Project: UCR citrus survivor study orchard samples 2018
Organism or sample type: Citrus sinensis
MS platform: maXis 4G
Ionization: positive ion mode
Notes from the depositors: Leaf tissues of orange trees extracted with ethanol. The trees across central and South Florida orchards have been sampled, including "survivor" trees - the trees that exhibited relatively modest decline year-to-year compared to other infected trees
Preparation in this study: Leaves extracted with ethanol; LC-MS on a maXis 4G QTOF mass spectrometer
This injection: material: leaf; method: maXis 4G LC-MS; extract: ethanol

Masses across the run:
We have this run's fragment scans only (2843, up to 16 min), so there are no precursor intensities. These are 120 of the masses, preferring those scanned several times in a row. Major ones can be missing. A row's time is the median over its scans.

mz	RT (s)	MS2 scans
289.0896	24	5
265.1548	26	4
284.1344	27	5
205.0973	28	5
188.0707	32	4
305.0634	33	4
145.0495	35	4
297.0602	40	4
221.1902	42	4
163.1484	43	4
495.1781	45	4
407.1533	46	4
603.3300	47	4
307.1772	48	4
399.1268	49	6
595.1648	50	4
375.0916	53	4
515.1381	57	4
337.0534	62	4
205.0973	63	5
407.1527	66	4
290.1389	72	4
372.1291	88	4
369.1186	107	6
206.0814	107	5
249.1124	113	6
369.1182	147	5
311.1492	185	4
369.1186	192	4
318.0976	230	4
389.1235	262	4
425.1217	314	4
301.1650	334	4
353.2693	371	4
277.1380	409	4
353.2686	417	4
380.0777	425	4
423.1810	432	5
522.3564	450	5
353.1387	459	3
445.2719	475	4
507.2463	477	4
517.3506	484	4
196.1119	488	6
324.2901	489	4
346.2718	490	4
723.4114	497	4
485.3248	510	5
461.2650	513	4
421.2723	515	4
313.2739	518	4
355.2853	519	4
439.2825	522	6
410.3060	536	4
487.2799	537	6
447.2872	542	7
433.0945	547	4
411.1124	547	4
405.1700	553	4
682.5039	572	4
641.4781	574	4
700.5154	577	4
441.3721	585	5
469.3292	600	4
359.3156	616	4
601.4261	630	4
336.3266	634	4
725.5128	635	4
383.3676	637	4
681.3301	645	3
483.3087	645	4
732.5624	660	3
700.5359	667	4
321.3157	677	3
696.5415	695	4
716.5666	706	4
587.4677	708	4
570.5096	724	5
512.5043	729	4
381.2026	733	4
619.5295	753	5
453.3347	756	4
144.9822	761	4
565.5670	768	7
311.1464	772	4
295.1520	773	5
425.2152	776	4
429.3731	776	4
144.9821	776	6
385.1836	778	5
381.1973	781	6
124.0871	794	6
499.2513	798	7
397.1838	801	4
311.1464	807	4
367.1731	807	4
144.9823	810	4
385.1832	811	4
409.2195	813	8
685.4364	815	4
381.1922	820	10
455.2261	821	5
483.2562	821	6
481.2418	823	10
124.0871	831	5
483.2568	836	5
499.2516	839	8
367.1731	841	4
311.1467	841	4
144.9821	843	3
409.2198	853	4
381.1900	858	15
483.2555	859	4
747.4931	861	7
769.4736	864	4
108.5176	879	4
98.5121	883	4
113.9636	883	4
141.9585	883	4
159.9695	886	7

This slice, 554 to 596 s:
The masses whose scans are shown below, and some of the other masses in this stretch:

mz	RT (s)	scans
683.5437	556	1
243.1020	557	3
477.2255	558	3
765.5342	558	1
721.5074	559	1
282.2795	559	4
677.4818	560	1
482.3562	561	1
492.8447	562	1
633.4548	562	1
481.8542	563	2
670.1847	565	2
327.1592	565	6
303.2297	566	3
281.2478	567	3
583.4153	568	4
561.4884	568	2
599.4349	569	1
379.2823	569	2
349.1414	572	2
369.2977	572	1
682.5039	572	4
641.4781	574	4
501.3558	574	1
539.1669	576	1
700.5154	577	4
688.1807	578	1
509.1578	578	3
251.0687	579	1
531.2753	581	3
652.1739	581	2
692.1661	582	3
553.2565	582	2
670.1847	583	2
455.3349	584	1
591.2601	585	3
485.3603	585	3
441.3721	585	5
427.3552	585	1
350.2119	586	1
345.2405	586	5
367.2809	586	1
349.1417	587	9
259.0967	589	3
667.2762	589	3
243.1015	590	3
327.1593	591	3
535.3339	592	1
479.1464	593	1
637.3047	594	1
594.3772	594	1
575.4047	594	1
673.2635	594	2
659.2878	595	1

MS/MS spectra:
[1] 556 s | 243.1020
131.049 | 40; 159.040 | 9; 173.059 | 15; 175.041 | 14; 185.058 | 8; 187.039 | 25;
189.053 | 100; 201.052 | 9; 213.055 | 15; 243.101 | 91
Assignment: Ion formula C15H15O3+; adduct and structure open. This scan alone may not settle the call.

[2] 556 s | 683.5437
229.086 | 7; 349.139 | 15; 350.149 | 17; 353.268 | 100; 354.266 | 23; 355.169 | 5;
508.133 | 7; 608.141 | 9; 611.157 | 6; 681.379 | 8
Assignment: Ion formula C38H76NaO8+; adduct and structure open. This scan alone may not settle the call. (p = 0.97)

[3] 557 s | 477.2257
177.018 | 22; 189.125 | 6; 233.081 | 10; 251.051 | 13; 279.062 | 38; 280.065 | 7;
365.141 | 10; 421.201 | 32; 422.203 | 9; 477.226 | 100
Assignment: Tentative composition C27H34NaO6+. This scan alone may not settle the call. (p = 0.69).
Chance of each structure for C27H34O6 [M+Na]+: CC(C)C(=O)OCC(C)(C)C(OC(=O)c1ccccc1C(=O)OCc1ccccc1)C(C)C 0.27; CCC(OC(=O)C(C)C)C(C)C(C)(C)OC(=O)c1ccccc1C(=O)OCc1ccccc1 0.03; CC(COC(=O)C(C)C)CC(C)(C)COC(=O)c1ccccc1C(=O)OCc1ccccc1 0.03; something else 0.67
Fragment ions: m/z 177.018 C9H5O4+; m/z 189.125 C11H18NaO+; m/z 233.081 C13H13O4+; m/z 279.062 C15H12NaO4+ (loss of C12H22O2); m/z 477.226 C27H34NaO6+ (precursor)

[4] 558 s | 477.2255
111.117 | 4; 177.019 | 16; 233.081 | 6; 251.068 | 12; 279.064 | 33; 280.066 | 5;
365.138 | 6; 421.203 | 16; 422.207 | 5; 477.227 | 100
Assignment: Tentative composition C27H34NaO6+. This scan alone may not settle the call. (p = 0.69).
Chance of each structure for C27H34O6 [M+Na]+: CC(C)C(=O)OCC(C)(C)C(OC(=O)c1ccccc1C(=O)OCc1ccccc1)C(C)C 0.27; CCC(OC(=O)C(C)C)C(C)C(C)(C)OC(=O)c1ccccc1C(=O)OCc1ccccc1 0.03; CC(COC(=O)C(C)C)CC(C)(C)COC(=O)c1ccccc1C(=O)OCc1ccccc1 0.03; something else 0.67
Fragment ions: m/z 111.117 C8H15+; m/z 177.019 C9H5O4+; m/z 233.081 C13H13O4+; m/z 251.068 C14H12NaO3+; m/z 279.064 C15H12NaO4+ (loss of C12H22O2); m/z 421.203 C26H29O5+; m/z 477.227 C27H34NaO6+ (precursor)

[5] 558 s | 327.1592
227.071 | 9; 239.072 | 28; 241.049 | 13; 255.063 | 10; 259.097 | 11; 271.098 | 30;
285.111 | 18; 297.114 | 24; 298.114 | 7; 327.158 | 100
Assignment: C20H23O4+; most likely C20H22O4 as [M+H]+. No structure assigned.

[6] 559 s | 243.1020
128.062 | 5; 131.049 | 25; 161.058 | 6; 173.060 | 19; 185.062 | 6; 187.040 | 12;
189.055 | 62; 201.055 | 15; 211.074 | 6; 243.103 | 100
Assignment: Precursor loses C3H6 to 201.055, C4H8 to 187.040. Tentative formulas, best first: C15H15O3+ 0.91. Under C15H15O3+: fragment formulas: 201.055 C12H9O3+, 189.055 C11H9O3+, 173.060 C11H9O2+, 131.049 C9H7O+.

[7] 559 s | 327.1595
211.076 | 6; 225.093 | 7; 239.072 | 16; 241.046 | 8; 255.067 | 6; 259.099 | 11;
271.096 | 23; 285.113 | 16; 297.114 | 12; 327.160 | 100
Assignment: Ion formula C20H23O4+; adduct and structure open. This scan alone may not settle the call.

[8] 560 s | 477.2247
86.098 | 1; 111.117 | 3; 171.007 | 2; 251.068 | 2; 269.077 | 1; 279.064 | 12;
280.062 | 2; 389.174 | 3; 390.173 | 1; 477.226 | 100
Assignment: [M+Na]+ of C27H34O6; a weak lead is CC(C)C(=O)OCC(C)(C)C(OC(=O)c1ccccc1C(=O)OCc1ccccc1)C(C)C or something close to it. (p = 0.54). Likely class: Benzene and substituted derivatives.
Fragment ions: m/z 111.117 C8H15+; m/z 251.068 C14H12NaO3+; m/z 477.226 C27H34NaO6+ (precursor)

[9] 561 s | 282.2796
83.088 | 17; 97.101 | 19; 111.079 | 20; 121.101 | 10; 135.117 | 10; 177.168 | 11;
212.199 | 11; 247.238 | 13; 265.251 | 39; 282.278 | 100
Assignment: Ion formula C18H36NO+; adduct and structure open.

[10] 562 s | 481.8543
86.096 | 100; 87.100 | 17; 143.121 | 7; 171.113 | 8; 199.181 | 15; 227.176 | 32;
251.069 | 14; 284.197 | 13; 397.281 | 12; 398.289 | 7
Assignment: Small ions: 171.113 C8H15N2O2+, 86.096 C5H12N+.

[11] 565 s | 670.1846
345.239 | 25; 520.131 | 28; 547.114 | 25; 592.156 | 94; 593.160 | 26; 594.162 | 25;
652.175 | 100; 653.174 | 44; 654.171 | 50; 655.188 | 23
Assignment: Precursor loses H2O to 652.175.

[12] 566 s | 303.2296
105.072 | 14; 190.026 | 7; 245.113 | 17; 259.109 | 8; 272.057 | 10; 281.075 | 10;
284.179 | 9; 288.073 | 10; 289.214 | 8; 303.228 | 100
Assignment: Ion formula C18H32NaO2+; adduct and structure open. This ion alone may not settle the call.

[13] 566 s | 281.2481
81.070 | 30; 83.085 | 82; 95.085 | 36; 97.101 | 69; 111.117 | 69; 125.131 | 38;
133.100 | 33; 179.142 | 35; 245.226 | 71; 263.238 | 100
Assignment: C18H33O2+; most likely C18H32O2 as [M+H]+. No structure assigned. (p = 0.82). Likely class: Fatty Acyls.
Fragment ions: m/z 81.070 C6H9+; m/z 83.085 C6H11+ (loss of C12H22O2); m/z 95.085 C7H11+ (loss of C11H22O2); m/z 97.101 C7H13+ (loss of C11H20O2); m/z 111.117 C8H15+ (loss of C10H18O2); m/z 133.100 C10H13+; m/z 245.226 C18H29+ (loss of 2 H2O); m/z 263.238 C18H31O+ (loss of H2O)

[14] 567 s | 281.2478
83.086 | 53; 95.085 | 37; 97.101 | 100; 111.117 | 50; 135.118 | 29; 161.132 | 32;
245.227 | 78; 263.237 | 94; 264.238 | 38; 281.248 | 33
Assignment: C18H33O2+; most likely C18H32O2 as [M+H]+. No structure assigned. (p = 0.84). Likely class: Fatty Acyls.
Fragment ions: m/z 83.086 C6H11+ (loss of C12H22O2); m/z 95.085 C7H11+ (loss of C11H22O2); m/z 97.101 C7H13+ (loss of C11H20O2); m/z 111.117 C8H15+ (loss of C10H18O2); m/z 135.118 C10H15+ (loss of C8H18O2); m/z 245.227 C18H29+ (loss of 2 H2O); m/z 263.237 C18H31O+ (loss of H2O); m/z 281.248 C18H33O2+ (precursor)

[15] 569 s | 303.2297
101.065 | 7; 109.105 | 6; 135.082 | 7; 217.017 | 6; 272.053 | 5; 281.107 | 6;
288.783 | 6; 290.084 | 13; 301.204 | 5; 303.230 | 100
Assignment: Comes out with scan 13, and the two masses fit one molecule, C18H32O2, as [M+H]+ there and [M+Na]+ here. The ion is then C18H32NaO2+.

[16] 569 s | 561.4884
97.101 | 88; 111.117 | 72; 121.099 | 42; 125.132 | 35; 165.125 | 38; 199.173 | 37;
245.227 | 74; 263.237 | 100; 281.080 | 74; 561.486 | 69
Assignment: Comes out with scan 13, and the two masses fit one molecule, C18H32O2, as [M+H]+ there and [2M+H]+ here. That would make the ion C36H65O4+.

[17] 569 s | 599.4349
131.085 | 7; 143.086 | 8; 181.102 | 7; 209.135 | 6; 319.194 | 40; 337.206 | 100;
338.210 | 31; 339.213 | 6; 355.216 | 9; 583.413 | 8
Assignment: Small ions: 143.086 C11H11+, 131.085 C10H11+.

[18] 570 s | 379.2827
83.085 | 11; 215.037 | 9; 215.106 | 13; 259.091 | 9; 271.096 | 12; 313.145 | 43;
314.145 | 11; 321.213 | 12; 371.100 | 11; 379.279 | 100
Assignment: Small ions: 83.085 C6H11+.

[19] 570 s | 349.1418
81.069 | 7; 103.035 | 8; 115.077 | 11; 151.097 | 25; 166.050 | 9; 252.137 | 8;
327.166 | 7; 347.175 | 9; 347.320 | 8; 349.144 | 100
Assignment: Small ions: 81.069 C6H9+.

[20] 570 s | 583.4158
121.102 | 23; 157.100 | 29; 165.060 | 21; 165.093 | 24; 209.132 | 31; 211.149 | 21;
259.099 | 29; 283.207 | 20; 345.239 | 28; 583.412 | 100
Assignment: Tentative composition C40H55O3+. This scan alone may not settle the call.

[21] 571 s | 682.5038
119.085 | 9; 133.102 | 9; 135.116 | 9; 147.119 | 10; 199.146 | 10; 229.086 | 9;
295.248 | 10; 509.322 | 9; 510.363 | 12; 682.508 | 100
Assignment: Tentative composition C42H68NO6+. This ion alone may not settle the call.

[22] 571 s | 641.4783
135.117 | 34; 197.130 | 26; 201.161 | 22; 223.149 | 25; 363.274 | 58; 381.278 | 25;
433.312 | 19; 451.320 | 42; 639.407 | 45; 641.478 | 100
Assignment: Ion formula C40H65O6+; adduct and structure open. Some main peaks are unassigned, so the spectrum may be mixed.

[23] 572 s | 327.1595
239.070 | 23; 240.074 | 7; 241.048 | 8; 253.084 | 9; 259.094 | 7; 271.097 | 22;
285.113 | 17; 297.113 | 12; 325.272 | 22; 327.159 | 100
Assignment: Ion formula C20H23O4+; adduct and structure open. This scan alone may not settle the call.

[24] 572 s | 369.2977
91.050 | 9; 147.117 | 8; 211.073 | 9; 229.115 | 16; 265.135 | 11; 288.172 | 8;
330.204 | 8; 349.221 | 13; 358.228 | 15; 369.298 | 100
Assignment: Ion formula C20H42NaO4+; adduct and structure open. This ion alone may not settle the call.

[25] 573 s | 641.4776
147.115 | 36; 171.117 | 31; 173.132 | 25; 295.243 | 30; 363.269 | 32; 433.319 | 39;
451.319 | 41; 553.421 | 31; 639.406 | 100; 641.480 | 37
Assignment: Tentative composition C40H65O6+.

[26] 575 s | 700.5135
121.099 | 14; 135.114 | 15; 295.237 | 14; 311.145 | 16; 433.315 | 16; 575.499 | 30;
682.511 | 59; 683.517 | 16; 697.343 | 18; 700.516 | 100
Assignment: Tentative composition C42H70NO7+. This scan alone may not settle the call.

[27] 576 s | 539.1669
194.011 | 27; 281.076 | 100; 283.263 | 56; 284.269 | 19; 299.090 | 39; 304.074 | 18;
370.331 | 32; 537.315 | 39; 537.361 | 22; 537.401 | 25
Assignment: Ion formula C30H28NaO8+; adduct and structure open. This scan alone may not settle the call. Some main peaks are unassigned, so the spectrum may be mixed.

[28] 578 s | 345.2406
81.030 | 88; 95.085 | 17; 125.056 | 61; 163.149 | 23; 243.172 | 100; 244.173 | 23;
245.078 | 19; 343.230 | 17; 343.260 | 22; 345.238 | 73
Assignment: Tentative composition C20H34NaO3+.

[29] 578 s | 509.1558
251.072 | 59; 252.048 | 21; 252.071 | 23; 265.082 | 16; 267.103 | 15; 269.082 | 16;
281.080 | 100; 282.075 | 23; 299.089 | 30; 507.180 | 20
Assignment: Tentative composition C29H26NaO7+. This scan alone may not settle the call.

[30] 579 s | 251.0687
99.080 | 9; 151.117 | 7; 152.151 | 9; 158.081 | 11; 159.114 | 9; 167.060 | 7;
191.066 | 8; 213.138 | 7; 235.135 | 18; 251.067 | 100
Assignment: Tentative composition C14H12NaO3+. This ion alone may not settle the call.

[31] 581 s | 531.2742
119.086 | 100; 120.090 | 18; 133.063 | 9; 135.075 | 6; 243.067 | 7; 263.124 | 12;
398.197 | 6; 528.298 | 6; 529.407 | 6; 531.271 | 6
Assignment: Tentative composition C29H35F4N4O+. This scan alone may not settle the call. (p = 0.82).
Fragment ions: m/z 119.086 C9H11+; m/z 531.271 C29H35F4N4O+ (precursor)

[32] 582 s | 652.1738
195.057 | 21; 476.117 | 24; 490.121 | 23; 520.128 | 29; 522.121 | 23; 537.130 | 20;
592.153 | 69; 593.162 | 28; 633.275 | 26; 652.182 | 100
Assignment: Precursor loses C2H4O2 to 592.153, C6H10O5 to 490.121.

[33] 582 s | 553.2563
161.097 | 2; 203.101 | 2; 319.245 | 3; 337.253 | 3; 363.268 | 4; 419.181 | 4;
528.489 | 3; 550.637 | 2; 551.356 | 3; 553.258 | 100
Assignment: Tentative composition C29H34F4N4NaO+. This ion alone may not settle the call. (p = 0.77).
Fragment ions: m/z 161.097 C11H13O+; m/z 363.268 C21H34FN3O+•; m/z 419.181 C20H24F4N4Na+ (loss of C9H10O); m/z 553.258 C29H34F4N4NaO+ (precursor)

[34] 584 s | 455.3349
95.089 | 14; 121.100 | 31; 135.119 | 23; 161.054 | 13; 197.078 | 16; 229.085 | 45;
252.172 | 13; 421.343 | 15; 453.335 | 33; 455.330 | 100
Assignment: Unknown.

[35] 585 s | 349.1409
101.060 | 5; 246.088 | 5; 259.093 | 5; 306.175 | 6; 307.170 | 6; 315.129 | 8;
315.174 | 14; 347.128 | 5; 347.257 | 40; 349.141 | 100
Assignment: Tentative composition C20H22NaO4+. This scan alone may not settle the call.

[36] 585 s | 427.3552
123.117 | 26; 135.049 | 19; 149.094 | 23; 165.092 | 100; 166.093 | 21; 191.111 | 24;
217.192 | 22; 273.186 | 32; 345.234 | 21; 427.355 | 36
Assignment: Tentative composition C29H47O2+. This scan alone may not settle the call. Some main peaks are unassigned, so the spectrum may be mixed.

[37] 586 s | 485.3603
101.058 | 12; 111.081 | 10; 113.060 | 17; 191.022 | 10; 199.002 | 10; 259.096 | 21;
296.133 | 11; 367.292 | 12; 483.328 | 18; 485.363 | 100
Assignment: Small ions: 113.060 C6H9O2+, 111.081 C7H11O+.

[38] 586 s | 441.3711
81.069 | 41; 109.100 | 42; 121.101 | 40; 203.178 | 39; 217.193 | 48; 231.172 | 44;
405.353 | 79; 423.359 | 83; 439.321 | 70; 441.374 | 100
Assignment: Tentative composition C30H49O2+.

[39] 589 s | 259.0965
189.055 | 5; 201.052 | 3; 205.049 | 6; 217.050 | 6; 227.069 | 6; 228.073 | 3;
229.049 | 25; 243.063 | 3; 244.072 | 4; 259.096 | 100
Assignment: [M+H]+ of C15H14O4; probably Xanthoxyletin, COc1c2c(cc3oc(=O)ccc13)OC(C)(C)C=C2 or a near isomer. This scan alone may not settle the call. (p = 0.72).
Chance of each structure for C15H14O4 [M+H]+: Xanthoxyletin, COc1c2c(cc3oc(=O)ccc13)OC(C)(C)C=C2 0.23; 4-methoxy-8,8-dimethylpyrano[2,3-f]chromen-2-one, COc1cc(=O)oc2c3c(ccc12)OC(C)(C)C=C3 0.13; 5-Methoxyseselin, COc1cc2c(c3oc(=O)ccc13)C=CC(C)(C)O2 0.09; Alloxanthoxyletin, COc1cc2oc(=O)ccc2c2c1C=CC(C)(C)O2 0.09; 5-methoxy-2,2-dimethylpyrano[3,2-h]chromen-9-one, COc1cc2ccc(=O)oc2c2c1C=CC(C)(C)O2 0.07; something else 0.39
Fragment ions: m/z 189.055 C11H9O3+ (loss of C4H6O); m/z 205.049 C11H9O4+ (loss of C4H6); m/z 217.050 C12H9O4+ (loss of C3H6); m/z 229.049 C13H9O4+ (loss of C2H6); m/z 259.096 C15H15O4+ (precursor)

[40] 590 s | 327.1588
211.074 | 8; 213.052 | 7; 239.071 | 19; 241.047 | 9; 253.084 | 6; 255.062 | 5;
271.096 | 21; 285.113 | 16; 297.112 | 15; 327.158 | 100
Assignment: Ion formula C20H23O4+; adduct and structure open. This scan alone may not settle the call. (p = 0.97).
Chance of each structure for C20H22O4 [M+H]+: Dentatin, C=CC(C)(C)c1c2c(c(OC)c3ccc(=O)oc13)C=CC(C)(C)O2 0.22; C=CCc1cc(O)c(O)c(-c2cc(CC=C)cc(OC)c2OC)c1 0.07; C=CCc1cc(O)c(-c2c(O)cc(CC=C)cc2OC)c(OC)c1 0.06; something else 0.65
Fragment ions: m/z 239.071 C15H11O3+ (loss of C5H12O); m/z 271.096 C16H15O4+ (loss of C4H8); m/z 285.113 C17H17O4+ (loss of C3H6); m/z 297.112 C18H17O4+ (loss of C2H6); m/z 327.158 C20H23O4+ (precursor)

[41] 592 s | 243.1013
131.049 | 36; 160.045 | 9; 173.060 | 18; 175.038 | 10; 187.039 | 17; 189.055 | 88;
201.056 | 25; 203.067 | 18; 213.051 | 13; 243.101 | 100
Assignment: Ion formula C15H15O3+; adduct and structure open. This scan alone may not settle the call. (p = 0.97).
Chance of each structure: Meranzin, COc1ccc2ccc(=O)oc2c1CC(O)C(C)(C)O as [M+H-2H2O]+ 0.17; Auraptenol, C=C(C)C(O)Cc1c(OC)ccc2ccc(=O)oc12 as [M+H-H2O]+ 0.10; Micromarin F, COc1ccc2ccc(=O)oc2c1CC=C(C)CO as [M+H-H2O]+ 0.09; something else 0.64
Fragment ions: m/z 131.049 C9H7O+ (loss of C6H8O2); m/z 173.060 C11H9O2+ (loss of C4H6O); m/z 175.038 C10H7O3+ (loss of C5H8); m/z 187.039 C11H7O3+ (loss of C4H8); m/z 189.055 C11H9O3+ (loss of C4H6); m/z 243.101 C15H15O3+ (precursor)

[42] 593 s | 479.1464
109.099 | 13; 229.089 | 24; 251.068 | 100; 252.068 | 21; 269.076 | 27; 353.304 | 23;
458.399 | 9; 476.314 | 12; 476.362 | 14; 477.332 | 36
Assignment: Ion formula C28H24NaO6+; adduct and structure open. This scan alone may not settle the call.

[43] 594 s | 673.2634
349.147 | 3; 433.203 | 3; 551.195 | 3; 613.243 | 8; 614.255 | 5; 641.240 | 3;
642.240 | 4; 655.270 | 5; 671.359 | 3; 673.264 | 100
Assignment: Tentative composition C36H42NaO11+. This scan alone may not settle the call.

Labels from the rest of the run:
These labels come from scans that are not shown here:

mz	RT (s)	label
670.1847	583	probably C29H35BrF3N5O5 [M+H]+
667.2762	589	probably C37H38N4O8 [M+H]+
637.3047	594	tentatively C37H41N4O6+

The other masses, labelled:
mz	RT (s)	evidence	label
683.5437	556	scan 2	probably C38H76NaO8+
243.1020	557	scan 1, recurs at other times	probably C15H15O3+ (perhaps background, or a peak's tail)
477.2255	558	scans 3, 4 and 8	tentatively CC(C)C(=O)OCC(C)(C)C(OC(=O)c1ccccc1C(=O)OCc1ccccc1)C(C)C or an isomer, C27H34O6 [M+Na]+, usually a lab contaminant
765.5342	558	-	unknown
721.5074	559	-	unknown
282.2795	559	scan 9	probably C18H36NO+
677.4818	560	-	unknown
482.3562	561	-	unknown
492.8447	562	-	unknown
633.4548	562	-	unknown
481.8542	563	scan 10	unknown
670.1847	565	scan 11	unknown
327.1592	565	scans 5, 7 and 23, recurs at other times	probably C20H22O4 [M+H]+ (perhaps background, or a peak's tail)
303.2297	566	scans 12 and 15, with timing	probably [M+Na]+ of the molecule that gives 281.2478 (C18H32O2)
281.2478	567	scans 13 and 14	probably C18H32O2 [M+H]+
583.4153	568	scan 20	tentatively C40H55O3+
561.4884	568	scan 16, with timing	probably [2M+H]+ of the molecule that gives 281.2478 (C18H32O2)
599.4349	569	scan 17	unknown
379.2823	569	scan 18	unknown
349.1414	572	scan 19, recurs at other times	unknown (perhaps background, or a peak's tail)
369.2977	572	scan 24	probably C20H42NaO4+
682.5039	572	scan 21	tentatively C42H68NO6+
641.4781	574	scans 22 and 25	probably C40H65O6+ (the spectrum may be mixed)
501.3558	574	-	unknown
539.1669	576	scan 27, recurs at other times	probably C30H28NaO8+ (the spectrum may be mixed) (perhaps background, or a peak's tail)
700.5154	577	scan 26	tentatively C42H70NO7+
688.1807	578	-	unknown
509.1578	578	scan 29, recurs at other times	tentatively C29H26NaO7+ (perhaps background, or a peak's tail)
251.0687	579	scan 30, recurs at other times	tentatively C14H12NaO3+ (perhaps background, or a peak's tail)
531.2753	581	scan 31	tentatively C29H35F4N4O+
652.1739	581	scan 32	unknown
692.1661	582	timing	probably [M+Na]+ of the molecule that gives 670.1847 (C29H35BrF3N5O5)
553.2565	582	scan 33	tentatively C29H34F4N4NaO+
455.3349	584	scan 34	unknown
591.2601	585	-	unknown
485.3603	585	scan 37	unknown
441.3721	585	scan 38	tentatively C30H49O2+
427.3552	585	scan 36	tentatively C29H47O2+ (the spectrum may be mixed)
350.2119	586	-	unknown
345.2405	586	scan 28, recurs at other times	tentatively C20H34NaO3+ (perhaps background, or a peak's tail)
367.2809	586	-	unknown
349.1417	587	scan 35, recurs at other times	tentatively C20H22NaO4+ (perhaps background, or a peak's tail)
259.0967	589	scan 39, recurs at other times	likely Xanthoxyletin or an isomer, C15H14O4 [M+H]+ (perhaps background, or a peak's tail)
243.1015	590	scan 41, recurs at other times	probably C15H15O3+ (perhaps background, or a peak's tail)
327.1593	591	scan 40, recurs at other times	probably C20H23O4+ (perhaps background, or a peak's tail)
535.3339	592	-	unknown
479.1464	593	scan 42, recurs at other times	probably C28H24NaO6+ (perhaps background, or a peak's tail)
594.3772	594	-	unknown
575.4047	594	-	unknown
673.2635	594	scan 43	tentatively C36H42NaO11+
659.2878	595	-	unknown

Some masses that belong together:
- At 567 s, 3 masses probably come from one molecule, C18H32O2: 281.2478 [M+H]+, 303.2297 [M+Na]+ and 561.4884 [2M+H]+.
- At 583 s, 2 masses probably come from one molecule, C29H35BrF3N5O5: 670.1847 [M+H]+ and 692.1661 [M+Na]+.